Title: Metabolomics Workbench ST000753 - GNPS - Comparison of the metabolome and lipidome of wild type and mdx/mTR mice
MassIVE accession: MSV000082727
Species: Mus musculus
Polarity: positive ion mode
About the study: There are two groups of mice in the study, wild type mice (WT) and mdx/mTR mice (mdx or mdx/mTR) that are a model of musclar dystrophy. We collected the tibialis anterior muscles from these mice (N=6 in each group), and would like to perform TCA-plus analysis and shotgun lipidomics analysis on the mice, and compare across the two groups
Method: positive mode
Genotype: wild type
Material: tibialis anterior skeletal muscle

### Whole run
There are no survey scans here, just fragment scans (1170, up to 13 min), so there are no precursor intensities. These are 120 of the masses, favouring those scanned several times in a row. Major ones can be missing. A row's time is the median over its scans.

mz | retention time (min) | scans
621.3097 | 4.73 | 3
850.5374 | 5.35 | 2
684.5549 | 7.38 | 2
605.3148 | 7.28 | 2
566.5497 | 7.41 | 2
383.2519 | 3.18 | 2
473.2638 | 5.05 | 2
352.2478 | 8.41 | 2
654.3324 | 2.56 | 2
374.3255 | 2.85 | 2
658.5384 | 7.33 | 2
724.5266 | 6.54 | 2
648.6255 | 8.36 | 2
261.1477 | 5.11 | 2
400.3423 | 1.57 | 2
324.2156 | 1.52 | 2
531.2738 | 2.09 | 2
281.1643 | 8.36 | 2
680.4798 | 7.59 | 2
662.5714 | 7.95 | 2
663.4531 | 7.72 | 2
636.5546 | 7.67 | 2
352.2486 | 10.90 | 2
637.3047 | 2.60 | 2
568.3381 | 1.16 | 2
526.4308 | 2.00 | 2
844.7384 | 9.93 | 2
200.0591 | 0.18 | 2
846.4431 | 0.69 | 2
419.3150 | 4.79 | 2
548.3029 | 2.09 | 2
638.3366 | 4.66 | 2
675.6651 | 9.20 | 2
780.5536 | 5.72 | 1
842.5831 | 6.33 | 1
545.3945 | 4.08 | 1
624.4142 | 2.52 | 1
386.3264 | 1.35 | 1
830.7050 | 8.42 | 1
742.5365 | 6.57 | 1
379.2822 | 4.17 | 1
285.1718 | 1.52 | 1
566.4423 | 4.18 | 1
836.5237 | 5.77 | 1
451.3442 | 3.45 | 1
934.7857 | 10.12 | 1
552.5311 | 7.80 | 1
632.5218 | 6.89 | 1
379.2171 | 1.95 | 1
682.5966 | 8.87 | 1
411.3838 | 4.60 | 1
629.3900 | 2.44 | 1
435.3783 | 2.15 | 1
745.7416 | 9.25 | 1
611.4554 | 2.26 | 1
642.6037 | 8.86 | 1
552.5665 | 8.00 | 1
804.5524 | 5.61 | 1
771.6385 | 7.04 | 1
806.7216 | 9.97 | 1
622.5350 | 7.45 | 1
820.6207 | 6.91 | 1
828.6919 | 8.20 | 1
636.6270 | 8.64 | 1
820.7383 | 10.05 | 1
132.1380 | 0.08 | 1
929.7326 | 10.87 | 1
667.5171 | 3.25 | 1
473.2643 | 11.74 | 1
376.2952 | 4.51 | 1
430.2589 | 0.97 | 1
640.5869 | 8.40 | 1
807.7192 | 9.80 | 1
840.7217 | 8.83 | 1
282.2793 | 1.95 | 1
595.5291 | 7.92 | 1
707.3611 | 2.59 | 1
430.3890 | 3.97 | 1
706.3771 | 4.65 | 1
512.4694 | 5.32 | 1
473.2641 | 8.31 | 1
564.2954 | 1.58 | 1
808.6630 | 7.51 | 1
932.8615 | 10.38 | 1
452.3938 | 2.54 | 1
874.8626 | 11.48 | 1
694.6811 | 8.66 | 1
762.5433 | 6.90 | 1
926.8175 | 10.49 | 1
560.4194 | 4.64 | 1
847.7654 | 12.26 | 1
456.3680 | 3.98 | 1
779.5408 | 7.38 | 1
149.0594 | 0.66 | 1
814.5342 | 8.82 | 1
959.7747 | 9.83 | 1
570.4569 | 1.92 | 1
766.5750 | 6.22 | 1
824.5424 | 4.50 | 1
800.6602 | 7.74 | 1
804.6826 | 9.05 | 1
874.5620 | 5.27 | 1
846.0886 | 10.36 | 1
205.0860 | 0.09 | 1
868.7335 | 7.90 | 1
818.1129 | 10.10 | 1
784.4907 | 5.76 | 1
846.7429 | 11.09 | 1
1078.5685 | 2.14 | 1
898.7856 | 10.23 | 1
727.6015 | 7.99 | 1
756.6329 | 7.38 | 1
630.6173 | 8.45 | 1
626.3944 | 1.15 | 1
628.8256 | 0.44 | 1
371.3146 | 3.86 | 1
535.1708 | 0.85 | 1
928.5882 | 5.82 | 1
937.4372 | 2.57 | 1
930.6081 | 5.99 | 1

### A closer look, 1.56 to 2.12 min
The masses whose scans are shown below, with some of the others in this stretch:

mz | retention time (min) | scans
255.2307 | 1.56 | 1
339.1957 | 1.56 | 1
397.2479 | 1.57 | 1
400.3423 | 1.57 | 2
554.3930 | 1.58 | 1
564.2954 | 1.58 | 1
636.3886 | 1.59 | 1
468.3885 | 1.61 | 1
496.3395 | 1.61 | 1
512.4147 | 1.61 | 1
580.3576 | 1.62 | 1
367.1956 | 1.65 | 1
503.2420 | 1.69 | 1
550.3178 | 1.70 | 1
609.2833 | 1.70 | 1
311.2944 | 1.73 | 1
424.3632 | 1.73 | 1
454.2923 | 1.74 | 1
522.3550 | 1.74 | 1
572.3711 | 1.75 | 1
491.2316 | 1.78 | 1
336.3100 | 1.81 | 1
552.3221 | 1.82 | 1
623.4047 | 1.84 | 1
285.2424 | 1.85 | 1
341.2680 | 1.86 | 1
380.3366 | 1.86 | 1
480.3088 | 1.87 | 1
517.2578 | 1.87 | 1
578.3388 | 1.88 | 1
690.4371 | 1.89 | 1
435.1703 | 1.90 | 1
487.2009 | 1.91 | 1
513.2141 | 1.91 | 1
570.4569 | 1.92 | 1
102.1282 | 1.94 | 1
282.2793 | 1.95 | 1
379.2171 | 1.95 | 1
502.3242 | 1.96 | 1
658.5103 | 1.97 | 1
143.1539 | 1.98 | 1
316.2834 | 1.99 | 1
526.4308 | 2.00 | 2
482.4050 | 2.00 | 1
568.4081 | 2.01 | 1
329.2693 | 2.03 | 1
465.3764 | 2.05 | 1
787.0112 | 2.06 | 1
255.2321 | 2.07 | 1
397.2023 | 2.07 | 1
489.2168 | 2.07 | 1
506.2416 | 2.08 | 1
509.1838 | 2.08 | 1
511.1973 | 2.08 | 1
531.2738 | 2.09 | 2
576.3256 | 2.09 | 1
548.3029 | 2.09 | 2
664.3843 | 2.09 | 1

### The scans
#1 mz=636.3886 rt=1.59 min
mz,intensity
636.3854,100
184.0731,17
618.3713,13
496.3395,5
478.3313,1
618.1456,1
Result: Ion formula probably C31H59NO10P+.
Fragment ions: 184.0731 = C5H15NO4P+; 478.3313 = C24H49NO6P+ (loss of C7H10O4); 496.3395 = C24H51NO7P+ (loss of C7H8O3); 636.3854 = C31H59NO10P+ (precursor)

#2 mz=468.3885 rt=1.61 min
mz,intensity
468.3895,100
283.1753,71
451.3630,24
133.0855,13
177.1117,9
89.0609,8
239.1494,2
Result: Likely formula C24H50O7 ([M+NH4]+, ion C24H54NO7+). Class: Organooxygen compounds.
Candidates for C24H50O7 [M+NH4]+, with the chance of each: Hexaethylene glycol monododecyl ether, CCCCCCCCCCCCOCCOCCOCCOCCOCCOCCO 0.45; CCCCCCCCCCC(C)OCCOCCOCCOCCOCCOCCO (in silico) 0.04; CCCCCCCC(CCCC)OCCOCCOCCOCCOCCOCCO 0.03; not listed 0.48
Fragment ions: 283.1753 = C12H27O7+ (loss of C12H27N); 451.3630 = C24H51O7+ (loss of NH3); 468.3895 = C24H54NO7+ (precursor)

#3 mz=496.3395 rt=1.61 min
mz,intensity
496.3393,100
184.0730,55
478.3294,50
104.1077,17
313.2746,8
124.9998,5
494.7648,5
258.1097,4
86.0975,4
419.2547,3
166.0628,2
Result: lysophosphatidylcholine; LPC 16:0; C24H50NO7P; [M+H]+.
Fragment ions: 104.1077 = C5H14NO+; 124.9998 = C2H6O4P+; 166.0628 = C5H13NO3P+; 184.0730 = C5H15NO4P+; 258.1097 = C8H21NO6P+; 313.2746 = C19H37O3+ (loss of C5H14NO4P); 419.2547 = C21H40O6P+; 478.3294 = C24H49NO6P+ (loss of H2O); 496.3393 = C24H51NO7P+ (precursor)

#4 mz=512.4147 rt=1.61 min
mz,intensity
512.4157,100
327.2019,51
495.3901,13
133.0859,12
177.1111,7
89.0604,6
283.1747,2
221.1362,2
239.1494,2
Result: Likely formula C26H54O8 ([M+NH4]+, ion C26H58NO8+). Class: Organooxygen compounds.
Candidates for C26H54O8 [M+NH4]+, with the chance of each: Dodecylheptaglycol, CCCCCCCCCCCCOCCOCCOCCOCCOCCOCCOCCO 0.18; CCCCCCCCCCC(C)OCCOCCOCCOCCOCCOCCOCCO (in silico) 0.07; CCCCCCCC(CCCC)OCCOCCOCCOCCOCCOCCOCCO 0.06; not listed 0.69
Fragment ions: 89.0604 = C4H9O2+; 133.0859 = C6H13O3+; 177.1111 = C8H17O4+; 283.1747 = C12H27O7+; 327.2019 = C14H31O8+ (loss of C12H27N); 495.3901 = C26H55O8+ (loss of NH3); 512.4157 = C26H58NO8+ (precursor)

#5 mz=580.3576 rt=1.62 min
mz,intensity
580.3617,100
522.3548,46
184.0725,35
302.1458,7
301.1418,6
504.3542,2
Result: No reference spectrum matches. Candidate ion formulas, none certain: C28H55NO9P+, score 0.12.

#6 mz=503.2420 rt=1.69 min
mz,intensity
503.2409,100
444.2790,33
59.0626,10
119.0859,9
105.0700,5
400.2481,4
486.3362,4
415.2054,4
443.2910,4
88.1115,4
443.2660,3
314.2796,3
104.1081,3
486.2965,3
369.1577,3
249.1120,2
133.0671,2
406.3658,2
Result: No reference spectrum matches. Formula: undetermined. Small ions: 119.0859 C9H11+, 105.0700 C8H9+, 88.1115 C5H14N+.

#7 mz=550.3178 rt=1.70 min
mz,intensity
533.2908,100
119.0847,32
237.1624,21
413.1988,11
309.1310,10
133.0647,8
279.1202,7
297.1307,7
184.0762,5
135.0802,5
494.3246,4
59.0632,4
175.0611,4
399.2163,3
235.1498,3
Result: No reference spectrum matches. Candidate ion formulas, none certain: C28H49NNaO6S+, score 0.10. Neutral losses: NH3 to 533.2908. Small ions: 119.0847 C9H11+.

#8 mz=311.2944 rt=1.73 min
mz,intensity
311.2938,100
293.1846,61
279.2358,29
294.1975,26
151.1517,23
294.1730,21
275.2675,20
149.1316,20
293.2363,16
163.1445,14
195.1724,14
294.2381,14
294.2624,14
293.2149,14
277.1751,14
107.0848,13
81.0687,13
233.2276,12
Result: Ion formula probably C20H39O2+.

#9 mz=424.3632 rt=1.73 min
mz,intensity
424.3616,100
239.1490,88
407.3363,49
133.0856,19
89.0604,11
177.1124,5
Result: Likely Laureth-5, CCCCCCCCCCCCOCCOCCOCCOCCOCCO or a close isomer (C22H46O6, [M+NH4]+). Class: Organooxygen compounds.
Fragment ions: 239.1490 = C10H23O6+ (loss of C12H27N); 407.3363 = C22H47O6+ (loss of NH3); 424.3616 = C22H50NO6+ (precursor)

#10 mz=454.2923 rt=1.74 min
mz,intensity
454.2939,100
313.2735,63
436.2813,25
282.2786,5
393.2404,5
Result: [M+H]+ of LPE 16:0, C21H44NO7P (rule-based lipid annotation).
Fragment ions: 282.2786 = C18H36NO+ (loss of C3H9O6P); 313.2735 = C19H37O3+ (loss of C2H8NO4P); 393.2404 = C19H38O6P+ (loss of C2H7NO); 436.2813 = C21H43NO6P+ (loss of H2O); 454.2939 = C21H45NO7P+ (precursor)

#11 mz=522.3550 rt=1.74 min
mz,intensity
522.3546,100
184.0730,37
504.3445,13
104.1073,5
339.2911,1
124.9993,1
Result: [M+H]+ of LPC 18:1, C26H52NO7P (rule-based lipid annotation).
Fragment ions: 104.1073 = C5H14NO+; 184.0730 = C5H15NO4P+; 504.3445 = C26H51NO6P+ (loss of H2O); 522.3546 = C26H53NO7P+ (precursor)

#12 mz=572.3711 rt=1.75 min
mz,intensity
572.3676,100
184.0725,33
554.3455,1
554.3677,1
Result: Likely the lipid LPC 22:4 (C30H54NO7P, [M+H]+).
Fragment ions: 184.0725 = C5H15NO4P+; 572.3676 = C30H55NO7P+ (precursor)

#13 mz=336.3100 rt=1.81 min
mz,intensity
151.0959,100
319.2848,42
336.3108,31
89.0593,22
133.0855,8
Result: Likely Triethylene Glycol Monododecyl Ether, CCCCCCCCCCCCOCCOCCOCCO or a close isomer (C18H38O4, [M+NH4]+). Class: Organooxygen compounds.
Fragment ions: 151.0959 = C6H15O4+ (loss of C12H27N); 319.2848 = C18H39O4+ (loss of NH3); 336.3108 = C18H42NO4+ (precursor)

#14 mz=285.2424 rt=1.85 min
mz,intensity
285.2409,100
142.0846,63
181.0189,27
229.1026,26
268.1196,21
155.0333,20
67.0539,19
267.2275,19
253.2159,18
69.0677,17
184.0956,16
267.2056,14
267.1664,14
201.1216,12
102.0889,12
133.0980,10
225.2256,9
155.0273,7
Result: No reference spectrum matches. Formula: undetermined. Neutral losses: CH4O to 253.2159. Small ions: 67.0539 C5H7+.

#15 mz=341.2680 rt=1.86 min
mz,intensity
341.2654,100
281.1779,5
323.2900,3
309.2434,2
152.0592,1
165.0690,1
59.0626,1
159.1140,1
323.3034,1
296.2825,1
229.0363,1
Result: Elutes with scan 13, and the two masses fit one molecule, C18H38O4, as [M+NH4]+ there and [M+Na]+ here. That would make the ion C18H38NaO4+.

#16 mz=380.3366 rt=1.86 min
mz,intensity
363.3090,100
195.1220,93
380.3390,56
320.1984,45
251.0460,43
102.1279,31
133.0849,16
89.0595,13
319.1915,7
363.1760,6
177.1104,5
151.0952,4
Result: The ion is C20H46NO5+. Class: Organooxygen compounds.
Fragment ions: 195.1220 = C8H19O5+ (loss of C12H27N); 363.3090 = C20H43O5+ (loss of NH3); 380.3390 = C20H46NO5+ (precursor)

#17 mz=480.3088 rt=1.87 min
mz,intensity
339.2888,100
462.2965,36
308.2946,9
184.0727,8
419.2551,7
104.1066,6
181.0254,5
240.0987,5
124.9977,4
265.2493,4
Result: The ion is C23H47NO7P+. Class: Glycerophospholipids.
Fragment ions: 104.1066 = C5H14NO+; 181.0254 = C5H10O5P+; 184.0727 = C5H15NO4P+; 240.0987 = C8H19NO5P+; 308.2946 = C20H38NO+ (loss of C3H9O6P); 339.2888 = C21H39O3+ (loss of C2H8NO4P); 419.2551 = C21H40O6P+ (loss of C2H7NO); 462.2965 = C23H45NO6P+ (loss of H2O)

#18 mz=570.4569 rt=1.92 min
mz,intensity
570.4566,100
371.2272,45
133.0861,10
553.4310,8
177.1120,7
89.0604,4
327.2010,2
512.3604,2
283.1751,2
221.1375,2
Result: Likely formula C29H60O9 ([M+NH4]+, ion C29H64NO9+). Class: Organooxygen compounds.
Candidates for C29H60O9 [M+NH4]+, with the chance of each: CCCCCCCCCCCC(C)OCCOCCOCCOCCOCCOCCOCCOCCO 0.23; CCCCCCCCCCCCCOCCOCCOCCOCCOCCOCCOCCOCCO 0.06; CCCCCCC(CCCCCC)OCCOCCOCCOCCOCCOCCOCCOCCO (in silico) 0.03; not listed 0.68
Fragment ions: 89.0604 = C4H9O2+; 133.0861 = C6H13O3+; 177.1120 = C8H17O4+; 327.2010 = C14H31O8+; 371.2272 = C16H35O9+ (loss of C13H29N); 553.4310 = C29H61O9+ (loss of NH3); 570.4566 = C29H64NO9+ (precursor)

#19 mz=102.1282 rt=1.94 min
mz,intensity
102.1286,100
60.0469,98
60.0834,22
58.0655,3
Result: Ion formula probably C6H16N+.

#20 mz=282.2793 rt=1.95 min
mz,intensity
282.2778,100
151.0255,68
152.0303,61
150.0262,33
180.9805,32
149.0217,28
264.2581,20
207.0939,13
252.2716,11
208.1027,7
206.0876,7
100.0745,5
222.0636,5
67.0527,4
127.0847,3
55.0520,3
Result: Ion formula probably C18H36NO+. Some main peaks are unassigned, so the spectrum may be mixed.

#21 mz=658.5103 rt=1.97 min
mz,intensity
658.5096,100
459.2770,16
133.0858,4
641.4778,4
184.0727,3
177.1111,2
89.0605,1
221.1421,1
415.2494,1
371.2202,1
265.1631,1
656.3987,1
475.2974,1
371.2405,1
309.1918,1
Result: Likely formula C33H68O11 ([M+NH4]+, ion C33H72NO11+).
Candidates for C33H68O11 [M+NH4]+, with the chance of each: CCCCCCCCCCCC(C)OCCOCCOCCOCCOCCOCCOCCOCCOCCOCCO 0.28; C13-Alcohol-10-ethoxylate, CCCCCCCCCCCCCOCCOCCOCCOCCOCCOCCOCCOCCOCCOCCO 0.10; not listed 0.62
Fragment ions: 89.0605 = C4H9O2+; 133.0858 = C6H13O3+; 177.1111 = C8H17O4+; 459.2770 = C20H43O11+ (loss of C13H29N); 658.5096 = C33H72NO11+ (precursor)

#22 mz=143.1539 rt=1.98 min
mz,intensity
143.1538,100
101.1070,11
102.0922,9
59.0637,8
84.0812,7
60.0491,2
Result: Likely formula C8H18N2 ([M+H]+, ion C8H19N2+).

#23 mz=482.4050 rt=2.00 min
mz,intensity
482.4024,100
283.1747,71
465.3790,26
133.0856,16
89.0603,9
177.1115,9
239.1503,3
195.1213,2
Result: Likely formula C25H52O7 ([M+NH4]+, ion C25H56NO7+). Class: Organooxygen compounds.
Candidates for C25H52O7 [M+NH4]+, with the chance of each: CCCCCCCCCCCCCOCCOCCOCCOCCOCCOCCO 0.22; CCCCCCCCCCCC(C)OCCOCCOCCOCCOCCOCCO (in silico) 0.10; not listed 0.68
Fragment ions: 283.1747 = C12H27O7+ (loss of C13H29N); 465.3790 = C25H53O7+ (loss of NH3); 482.4024 = C25H56NO7+ (precursor)

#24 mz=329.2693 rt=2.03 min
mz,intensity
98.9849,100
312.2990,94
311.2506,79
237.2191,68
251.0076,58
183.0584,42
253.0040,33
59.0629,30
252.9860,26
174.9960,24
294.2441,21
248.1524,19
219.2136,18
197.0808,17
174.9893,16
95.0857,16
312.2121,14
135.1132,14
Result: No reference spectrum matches. Formula: undetermined. Small ions: 95.0857 C7H11+.

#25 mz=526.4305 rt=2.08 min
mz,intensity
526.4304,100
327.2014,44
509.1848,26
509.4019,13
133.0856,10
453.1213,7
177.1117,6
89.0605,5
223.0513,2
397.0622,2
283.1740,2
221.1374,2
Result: Likely formula C27H56O8 ([M+NH4]+, ion C27H60NO8+). Class: Organooxygen compounds.
Fragment ions: 327.2014 = C14H31O8+ (loss of C13H29N); 509.4019 = C27H57O8+ (loss of NH3); 526.4304 = C27H60NO8+ (precursor)

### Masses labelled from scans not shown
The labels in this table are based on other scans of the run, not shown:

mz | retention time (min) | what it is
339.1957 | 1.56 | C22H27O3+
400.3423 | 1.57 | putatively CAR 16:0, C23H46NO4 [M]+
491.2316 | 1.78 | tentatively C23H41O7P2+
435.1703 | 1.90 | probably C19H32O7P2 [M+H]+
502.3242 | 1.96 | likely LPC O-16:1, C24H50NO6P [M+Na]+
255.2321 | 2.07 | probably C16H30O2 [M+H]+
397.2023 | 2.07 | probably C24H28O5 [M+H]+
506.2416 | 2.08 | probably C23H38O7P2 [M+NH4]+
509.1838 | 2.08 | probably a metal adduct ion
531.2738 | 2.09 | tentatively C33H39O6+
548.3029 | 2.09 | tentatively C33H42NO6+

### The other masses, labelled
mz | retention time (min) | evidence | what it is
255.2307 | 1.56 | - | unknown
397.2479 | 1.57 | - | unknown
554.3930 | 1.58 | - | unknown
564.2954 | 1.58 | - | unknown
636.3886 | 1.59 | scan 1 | tentatively C31H59NO10P+
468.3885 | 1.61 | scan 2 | probably C24H50O7 [M+NH4]+, in a PEG-type series, so probably a contaminant
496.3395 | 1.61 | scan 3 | LPC 16:0, C24H50NO7P [M+H]+
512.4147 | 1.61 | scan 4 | probably C26H54O8 [M+NH4]+, in a PEG-type series, so probably a contaminant
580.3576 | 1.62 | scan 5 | unknown
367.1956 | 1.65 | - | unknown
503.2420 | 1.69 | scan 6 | unknown
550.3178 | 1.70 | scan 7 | unknown
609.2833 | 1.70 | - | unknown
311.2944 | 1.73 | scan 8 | tentatively C20H39O2+
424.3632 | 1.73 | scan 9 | likely Laureth-5 or an isomer, C22H46O6 [M+NH4]+, usually a lab contaminant
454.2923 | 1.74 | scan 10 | LPE 16:0, C21H44NO7P [M+H]+
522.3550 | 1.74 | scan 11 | LPC 18:1, C26H52NO7P [M+H]+
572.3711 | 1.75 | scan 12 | likely LPC 22:4, C30H54NO7P [M+H]+
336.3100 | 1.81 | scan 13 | likely Triethylene Glycol Monododecyl Ether or an isomer, C18H38O4 [M+NH4]+, usually a lab contaminant
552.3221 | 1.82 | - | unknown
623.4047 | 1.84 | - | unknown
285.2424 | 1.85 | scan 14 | unknown
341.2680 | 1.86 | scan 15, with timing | probably [M+Na]+ of the molecule that gives 336.3100 (likely Triethylene Glycol Monododecyl Ether or an isomer), usually a lab contaminant
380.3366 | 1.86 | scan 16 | C20H46NO5+, in a PEG-type series, so probably a contaminant
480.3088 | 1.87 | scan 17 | C23H47NO7P+
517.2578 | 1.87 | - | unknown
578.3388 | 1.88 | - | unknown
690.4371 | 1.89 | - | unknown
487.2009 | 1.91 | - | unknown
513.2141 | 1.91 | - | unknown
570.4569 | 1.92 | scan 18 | probably C29H60O9 [M+NH4]+, in a PEG-type series, so probably a contaminant
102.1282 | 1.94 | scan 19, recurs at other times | tentatively C6H16N+ (perhaps background, or a peak's tail)
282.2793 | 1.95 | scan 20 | tentatively C18H36NO+ (the spectrum may be mixed)
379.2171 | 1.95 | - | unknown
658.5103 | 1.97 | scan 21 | probably C33H68O11 [M+NH4]+
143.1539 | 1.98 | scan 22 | probably C8H18N2 [M+H]+
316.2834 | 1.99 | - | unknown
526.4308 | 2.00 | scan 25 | probably C27H56O8 [M+NH4]+, in a PEG-type series, so probably a contaminant
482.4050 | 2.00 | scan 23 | probably C25H52O7 [M+NH4]+, in a PEG-type series, so probably a contaminant
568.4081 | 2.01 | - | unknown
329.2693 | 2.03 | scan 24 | unknown
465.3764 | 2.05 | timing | probably [M+H]+ of the molecule that gives 482.4050 (C25H52O7), in a PEG-type series, so probably a contaminant
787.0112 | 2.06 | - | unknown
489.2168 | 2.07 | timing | probably [M+H]+ of the molecule that gives 506.2416 (C23H38O7P2)
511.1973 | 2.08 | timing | probably [M+Na]+ of the molecule that gives 506.2416 (C23H38O7P2)
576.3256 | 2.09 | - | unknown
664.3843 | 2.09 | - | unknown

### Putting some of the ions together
- At 1.81 min, 2 masses probably come from one molecule, likely Triethylene Glycol Monododecyl Ether or an isomer (C18H38O4), usually a lab contaminant: 336.3100 [M+NH4]+ and 341.2680 [M+Na]+.
- At 2.00 min, 2 masses probably come from one molecule, C25H52O7, in a PEG-type series, so probably a contaminant: 482.4050 [M+NH4]+ and 465.3764 [M+H]+.
- At 2.08 min, 3 masses probably come from one molecule, C23H38O7P2: 506.2416 [M+NH4]+, 489.2168 [M+H]+ and 511.1973 [M+Na]+.